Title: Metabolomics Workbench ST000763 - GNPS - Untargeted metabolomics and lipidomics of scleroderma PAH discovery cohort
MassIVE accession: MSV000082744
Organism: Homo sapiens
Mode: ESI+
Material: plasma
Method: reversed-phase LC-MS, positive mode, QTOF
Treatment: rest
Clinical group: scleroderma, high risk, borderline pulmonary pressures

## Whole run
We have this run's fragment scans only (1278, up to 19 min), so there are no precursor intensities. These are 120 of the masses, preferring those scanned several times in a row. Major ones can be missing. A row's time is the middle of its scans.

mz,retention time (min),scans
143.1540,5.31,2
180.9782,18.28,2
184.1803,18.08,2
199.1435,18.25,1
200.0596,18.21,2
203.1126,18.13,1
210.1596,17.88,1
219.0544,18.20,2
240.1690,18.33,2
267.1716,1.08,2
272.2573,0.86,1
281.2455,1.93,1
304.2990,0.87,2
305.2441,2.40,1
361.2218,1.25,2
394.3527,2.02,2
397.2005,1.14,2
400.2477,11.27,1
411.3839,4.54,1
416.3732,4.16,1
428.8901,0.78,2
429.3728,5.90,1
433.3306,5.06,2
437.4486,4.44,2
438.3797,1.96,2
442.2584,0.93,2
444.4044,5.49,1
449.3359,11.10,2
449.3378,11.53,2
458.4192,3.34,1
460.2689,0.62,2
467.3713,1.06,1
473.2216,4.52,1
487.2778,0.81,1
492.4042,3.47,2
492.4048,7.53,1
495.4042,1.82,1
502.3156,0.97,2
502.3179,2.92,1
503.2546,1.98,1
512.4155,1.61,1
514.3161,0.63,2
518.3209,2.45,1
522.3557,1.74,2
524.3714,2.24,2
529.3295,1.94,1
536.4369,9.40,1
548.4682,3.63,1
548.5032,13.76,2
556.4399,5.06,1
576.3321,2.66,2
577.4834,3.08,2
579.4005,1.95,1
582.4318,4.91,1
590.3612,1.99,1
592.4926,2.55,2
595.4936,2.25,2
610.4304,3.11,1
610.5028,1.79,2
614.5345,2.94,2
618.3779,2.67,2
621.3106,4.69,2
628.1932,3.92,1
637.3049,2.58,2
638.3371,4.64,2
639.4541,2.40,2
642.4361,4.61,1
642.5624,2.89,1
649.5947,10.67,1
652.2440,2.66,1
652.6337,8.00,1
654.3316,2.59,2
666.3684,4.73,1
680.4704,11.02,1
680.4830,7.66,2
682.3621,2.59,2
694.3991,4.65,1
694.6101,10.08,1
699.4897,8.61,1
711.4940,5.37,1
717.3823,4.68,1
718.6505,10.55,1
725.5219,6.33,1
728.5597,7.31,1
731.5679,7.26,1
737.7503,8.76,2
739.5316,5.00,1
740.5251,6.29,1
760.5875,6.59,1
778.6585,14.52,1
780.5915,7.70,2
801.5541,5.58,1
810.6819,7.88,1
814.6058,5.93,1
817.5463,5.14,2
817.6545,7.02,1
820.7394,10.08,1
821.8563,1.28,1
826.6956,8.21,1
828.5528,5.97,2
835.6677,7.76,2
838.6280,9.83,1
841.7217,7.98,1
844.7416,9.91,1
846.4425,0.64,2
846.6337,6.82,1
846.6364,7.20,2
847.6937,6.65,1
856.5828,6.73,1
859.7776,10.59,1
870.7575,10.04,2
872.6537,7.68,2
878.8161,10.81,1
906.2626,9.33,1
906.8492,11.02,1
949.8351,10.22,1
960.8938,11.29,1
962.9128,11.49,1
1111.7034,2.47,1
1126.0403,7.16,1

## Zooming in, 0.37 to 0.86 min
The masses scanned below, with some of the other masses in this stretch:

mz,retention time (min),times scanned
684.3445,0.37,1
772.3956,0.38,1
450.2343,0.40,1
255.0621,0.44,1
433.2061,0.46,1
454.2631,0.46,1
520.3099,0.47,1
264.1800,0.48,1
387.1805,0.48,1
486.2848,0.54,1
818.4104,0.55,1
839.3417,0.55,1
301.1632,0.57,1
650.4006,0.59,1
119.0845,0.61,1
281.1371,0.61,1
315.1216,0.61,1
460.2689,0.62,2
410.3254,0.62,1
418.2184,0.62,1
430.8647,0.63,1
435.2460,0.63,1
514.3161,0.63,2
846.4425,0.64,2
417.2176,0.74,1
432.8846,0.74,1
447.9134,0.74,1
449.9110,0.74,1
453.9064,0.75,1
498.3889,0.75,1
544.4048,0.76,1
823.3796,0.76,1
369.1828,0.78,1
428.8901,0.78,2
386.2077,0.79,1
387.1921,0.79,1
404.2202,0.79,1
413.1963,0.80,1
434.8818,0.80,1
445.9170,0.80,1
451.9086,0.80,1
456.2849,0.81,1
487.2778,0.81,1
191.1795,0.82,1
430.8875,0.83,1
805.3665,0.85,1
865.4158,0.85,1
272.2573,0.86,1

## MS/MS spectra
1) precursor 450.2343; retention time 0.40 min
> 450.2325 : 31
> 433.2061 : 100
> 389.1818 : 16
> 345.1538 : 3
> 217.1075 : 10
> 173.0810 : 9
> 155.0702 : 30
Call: Mass differences fit NH3 to 433.2061. Likely 1,4,7,14,17,20-hexaoxacyclohexacosane-8,13,21,26-tetrone, O=C1CCCCC(=O)OCCOCCOC(=O)CCCCC(=O)OCCOCCO1 (C20H32O10, [M+NH4]+). (p = 0.74).
Candidates for C20H32O10 [M+NH4]+, with the chance of each:
74% 1,4,7,14,17,20-hexaoxacyclohexacosane-8,13,21,26-tetrone, O=C1CCCCC(=O)OCCOCCOC(=O)CCCCC(=O)OCCOCCO1
26% not listed

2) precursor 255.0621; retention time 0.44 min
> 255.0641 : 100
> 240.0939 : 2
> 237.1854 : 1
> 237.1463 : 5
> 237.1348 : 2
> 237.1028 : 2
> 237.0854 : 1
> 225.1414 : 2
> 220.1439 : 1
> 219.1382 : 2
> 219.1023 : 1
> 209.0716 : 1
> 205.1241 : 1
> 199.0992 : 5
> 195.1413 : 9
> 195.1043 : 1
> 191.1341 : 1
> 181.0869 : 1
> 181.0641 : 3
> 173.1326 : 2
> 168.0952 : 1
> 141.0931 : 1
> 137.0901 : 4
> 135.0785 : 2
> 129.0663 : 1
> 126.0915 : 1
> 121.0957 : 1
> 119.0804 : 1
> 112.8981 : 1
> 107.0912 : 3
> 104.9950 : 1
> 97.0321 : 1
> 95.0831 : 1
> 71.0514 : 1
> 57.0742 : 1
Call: Not annotated.

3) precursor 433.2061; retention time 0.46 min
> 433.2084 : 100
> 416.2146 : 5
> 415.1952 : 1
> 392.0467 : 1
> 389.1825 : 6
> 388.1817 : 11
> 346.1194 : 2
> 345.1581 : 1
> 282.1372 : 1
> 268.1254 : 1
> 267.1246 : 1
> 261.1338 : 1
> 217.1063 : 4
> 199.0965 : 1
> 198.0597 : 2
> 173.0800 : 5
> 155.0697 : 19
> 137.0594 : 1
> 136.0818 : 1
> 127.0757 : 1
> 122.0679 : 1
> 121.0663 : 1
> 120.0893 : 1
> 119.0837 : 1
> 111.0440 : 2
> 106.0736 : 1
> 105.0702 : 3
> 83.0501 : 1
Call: Elutes with scan 1, and the two masses fit one molecule, C20H32O10, as [M+NH4]+ there and [M+H]+ here. That would make the ion C20H33O10+.

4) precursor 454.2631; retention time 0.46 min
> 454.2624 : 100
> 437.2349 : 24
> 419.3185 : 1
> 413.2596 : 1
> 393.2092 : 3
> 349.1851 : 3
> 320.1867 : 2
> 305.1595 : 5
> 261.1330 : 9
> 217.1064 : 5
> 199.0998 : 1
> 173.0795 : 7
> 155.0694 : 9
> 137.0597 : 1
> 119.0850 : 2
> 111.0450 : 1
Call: Mass differences fit NH3 to 437.2349. Small ions: 119.0850 C9H11+.

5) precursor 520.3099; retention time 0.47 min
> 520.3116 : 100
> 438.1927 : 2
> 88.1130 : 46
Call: Small ions: 88.1130 C5H14N+. Tentative formulas, best first: C29H46NO5S+, score 0.26; C32H43ClN3O+, score 0.10.

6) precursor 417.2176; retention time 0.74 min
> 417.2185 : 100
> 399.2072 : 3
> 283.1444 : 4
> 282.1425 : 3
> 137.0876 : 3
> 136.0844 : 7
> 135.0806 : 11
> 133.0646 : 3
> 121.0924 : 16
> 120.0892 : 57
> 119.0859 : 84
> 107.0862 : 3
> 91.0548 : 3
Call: Small ions: 119.0859 C9H11+. Tentative formulas, best first: C26H29N2O3+, score 0.84. If right, neutral C26H28N2O3, [M+H]+.

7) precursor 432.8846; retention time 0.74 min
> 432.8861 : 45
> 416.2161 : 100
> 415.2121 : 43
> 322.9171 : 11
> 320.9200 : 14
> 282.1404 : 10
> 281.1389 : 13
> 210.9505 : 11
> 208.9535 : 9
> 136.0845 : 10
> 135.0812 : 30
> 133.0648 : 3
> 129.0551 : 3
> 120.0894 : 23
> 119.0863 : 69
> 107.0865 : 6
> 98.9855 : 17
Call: Small ions: 135.0812 C9H11O+, 119.0863 C9H11+, 107.0865 C8H11+.

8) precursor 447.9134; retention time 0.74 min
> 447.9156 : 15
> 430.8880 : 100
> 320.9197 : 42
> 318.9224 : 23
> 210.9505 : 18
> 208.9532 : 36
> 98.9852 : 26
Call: Reads as inorganic or metal-containing ion. (p = 0.80)

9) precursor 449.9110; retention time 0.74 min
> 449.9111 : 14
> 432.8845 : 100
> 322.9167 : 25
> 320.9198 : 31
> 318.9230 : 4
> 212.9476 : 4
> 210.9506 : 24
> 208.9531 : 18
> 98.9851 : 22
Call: Reads as inorganic or metal-containing ion. (p = 0.80)

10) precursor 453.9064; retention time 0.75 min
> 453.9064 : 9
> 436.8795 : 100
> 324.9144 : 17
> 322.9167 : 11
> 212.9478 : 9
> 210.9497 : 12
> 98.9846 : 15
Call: Reads as inorganic or metal-containing ion. (p = 0.80)

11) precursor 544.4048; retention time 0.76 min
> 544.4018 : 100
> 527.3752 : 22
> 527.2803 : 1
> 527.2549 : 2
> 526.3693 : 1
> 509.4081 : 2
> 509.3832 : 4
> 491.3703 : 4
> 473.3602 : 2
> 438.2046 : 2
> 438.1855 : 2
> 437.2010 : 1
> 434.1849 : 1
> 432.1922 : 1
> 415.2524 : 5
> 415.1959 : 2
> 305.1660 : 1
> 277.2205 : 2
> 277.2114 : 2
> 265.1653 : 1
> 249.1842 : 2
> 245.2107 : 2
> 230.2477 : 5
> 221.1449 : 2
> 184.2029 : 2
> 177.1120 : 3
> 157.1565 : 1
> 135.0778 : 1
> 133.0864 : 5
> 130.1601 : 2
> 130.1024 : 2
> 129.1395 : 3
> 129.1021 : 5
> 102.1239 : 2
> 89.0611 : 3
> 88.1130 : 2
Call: Small ions: 133.0864 C6H13O3+, 129.1395 C7H17N2+, 88.1130 C5H14N+. Often a marker: 133.0864 (polyethylene glycol unit); isomers are possible.

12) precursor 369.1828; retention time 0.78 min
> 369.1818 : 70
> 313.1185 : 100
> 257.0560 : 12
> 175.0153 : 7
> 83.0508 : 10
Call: Mass differences fit C4H8 to 313.1185. Best ion formula, uncertain: C21H25N2O4+. (p = 0.73)

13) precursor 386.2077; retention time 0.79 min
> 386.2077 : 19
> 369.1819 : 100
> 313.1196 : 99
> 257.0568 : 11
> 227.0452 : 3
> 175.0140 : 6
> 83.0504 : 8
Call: Mass differences fit NH3 to 369.1819. Best ion formula, uncertain: C19H33NO5P+. (p = 0.57)

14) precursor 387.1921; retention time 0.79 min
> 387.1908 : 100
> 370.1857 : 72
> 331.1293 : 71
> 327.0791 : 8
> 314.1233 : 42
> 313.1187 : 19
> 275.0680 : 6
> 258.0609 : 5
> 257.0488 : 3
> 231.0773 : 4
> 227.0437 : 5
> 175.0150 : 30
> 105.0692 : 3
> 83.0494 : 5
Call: Mass differences fit C4H8 to 331.1293. Best ion formula, uncertain: C21H27N2O5+. This scan alone may not settle the call.

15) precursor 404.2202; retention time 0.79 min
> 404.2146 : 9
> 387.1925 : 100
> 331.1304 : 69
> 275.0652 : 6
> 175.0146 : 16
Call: Reads as metal adduct ion. (p = 0.57)

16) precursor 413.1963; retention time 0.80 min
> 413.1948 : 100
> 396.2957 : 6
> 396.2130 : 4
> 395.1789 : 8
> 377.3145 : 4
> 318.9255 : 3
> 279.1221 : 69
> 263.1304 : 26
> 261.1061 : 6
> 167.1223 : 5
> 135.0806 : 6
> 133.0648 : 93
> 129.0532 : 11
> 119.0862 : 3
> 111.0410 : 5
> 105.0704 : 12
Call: Small ions: 135.0806 C9H11O+, 105.0704 C8H9+.

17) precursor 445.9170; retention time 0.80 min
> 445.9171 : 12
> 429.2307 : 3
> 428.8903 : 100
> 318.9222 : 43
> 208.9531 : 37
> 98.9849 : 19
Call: Mass differences fit NH3 to 428.8903. Likely Tris(1,3-dichloro-2-propyl) phosphate, O=P(OC(CCl)CCl)(OC(CCl)CCl)OC(CCl)CCl (C9H15Cl6O4P, [M+NH4]+). (p = 0.74).
Candidates for C9H15Cl6O4P [M+NH4]+, with the chance of each:
74% Tris(1,3-dichloro-2-propyl) phosphate, O=P(OC(CCl)CCl)(OC(CCl)CCl)OC(CCl)CCl
7% tris(2,3-dichloropropyl) phosphate, O=P(OCC(Cl)CCl)(OCC(Cl)CCl)OCC(Cl)CCl
19% not listed

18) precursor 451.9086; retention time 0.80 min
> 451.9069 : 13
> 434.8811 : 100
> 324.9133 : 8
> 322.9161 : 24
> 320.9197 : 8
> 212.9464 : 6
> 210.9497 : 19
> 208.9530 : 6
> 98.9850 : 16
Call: Reads as inorganic or metal-containing ion. (p = 0.80)

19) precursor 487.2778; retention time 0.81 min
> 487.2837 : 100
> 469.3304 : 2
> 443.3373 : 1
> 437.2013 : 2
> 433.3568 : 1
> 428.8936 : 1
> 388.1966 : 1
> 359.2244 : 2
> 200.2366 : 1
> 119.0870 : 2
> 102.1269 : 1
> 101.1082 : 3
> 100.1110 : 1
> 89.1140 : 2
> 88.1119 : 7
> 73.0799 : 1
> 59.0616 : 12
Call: Small ions: 102.1269 C6H16N+, 101.1082 C5H13N2+, 88.1119 C5H14N+.

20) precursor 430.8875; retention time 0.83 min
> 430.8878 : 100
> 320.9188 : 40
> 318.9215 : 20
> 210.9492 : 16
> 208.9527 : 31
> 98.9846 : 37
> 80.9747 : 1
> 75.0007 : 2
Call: Reads as inorganic or metal-containing ion. (p = 0.80)

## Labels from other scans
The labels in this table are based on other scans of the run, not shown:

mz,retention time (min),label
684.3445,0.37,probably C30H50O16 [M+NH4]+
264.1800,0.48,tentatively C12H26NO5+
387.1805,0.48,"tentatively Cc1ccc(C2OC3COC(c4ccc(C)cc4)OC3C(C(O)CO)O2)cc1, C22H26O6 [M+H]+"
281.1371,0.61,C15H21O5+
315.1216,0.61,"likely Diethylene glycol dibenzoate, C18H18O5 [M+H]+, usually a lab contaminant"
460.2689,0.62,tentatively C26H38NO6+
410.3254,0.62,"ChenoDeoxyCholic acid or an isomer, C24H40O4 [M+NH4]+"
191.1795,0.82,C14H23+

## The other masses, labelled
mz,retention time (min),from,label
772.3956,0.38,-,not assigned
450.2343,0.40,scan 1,"likely 1,4,7,14,17,20-hexaoxacyclohexacosane-8,13,21,26-tetrone, C20H32O10 [M+NH4]+, usually a lab contaminant"
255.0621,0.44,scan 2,not assigned
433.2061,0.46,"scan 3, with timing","probably [M+H]+ of the molecule that gives 450.2343 (C20H32O10), usually a lab contaminant"
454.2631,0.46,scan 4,not assigned
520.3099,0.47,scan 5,not assigned
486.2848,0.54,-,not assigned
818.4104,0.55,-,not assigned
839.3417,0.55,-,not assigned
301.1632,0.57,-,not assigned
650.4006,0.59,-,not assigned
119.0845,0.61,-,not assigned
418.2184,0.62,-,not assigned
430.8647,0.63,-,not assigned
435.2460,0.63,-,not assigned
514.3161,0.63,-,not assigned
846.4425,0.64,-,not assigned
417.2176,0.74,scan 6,not assigned
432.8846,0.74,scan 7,not assigned
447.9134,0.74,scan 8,probably an inorganic or metal-containing ion
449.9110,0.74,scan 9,probably an inorganic or metal-containing ion
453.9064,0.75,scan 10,probably an inorganic or metal-containing ion
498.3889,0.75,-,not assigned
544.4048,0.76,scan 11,not assigned
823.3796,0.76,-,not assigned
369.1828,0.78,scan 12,tentatively C21H25N2O4+
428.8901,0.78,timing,"probably [M+H]+ of the molecule that gives 445.9170 (likely Tris(1,3-dichloro-2-propyl) phosphate), usually a lab contaminant"
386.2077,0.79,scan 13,tentatively C19H33NO5P+
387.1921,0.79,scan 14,tentatively C21H27N2O5+
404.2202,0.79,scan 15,probably a metal adduct ion
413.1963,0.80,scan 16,not assigned
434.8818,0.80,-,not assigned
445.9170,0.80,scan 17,"likely Tris(1,3-dichloro-2-propyl) phosphate, C9H15Cl6O4P [M+NH4]+, usually a lab contaminant"
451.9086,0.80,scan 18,probably an inorganic or metal-containing ion
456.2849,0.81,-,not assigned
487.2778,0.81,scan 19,not assigned
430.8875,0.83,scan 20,probably an inorganic or metal-containing ion
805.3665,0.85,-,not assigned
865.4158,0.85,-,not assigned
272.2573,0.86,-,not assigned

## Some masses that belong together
- At 0.40 min, 2 masses probably come from one molecule, likely 1,4,7,14,17,20-hexaoxacyclohexacosane-8,13,21,26-tetrone (C20H32O10), usually a lab contaminant: 450.2343 [M+NH4]+ and 433.2061 [M+H]+.
- At 0.80 min, 2 masses probably come from one molecule, likely Tris(1,3-dichloro-2-propyl) phosphate (C9H15Cl6O4P), usually a lab contaminant: 445.9170 [M+NH4]+ and 428.8901 [M+H]+.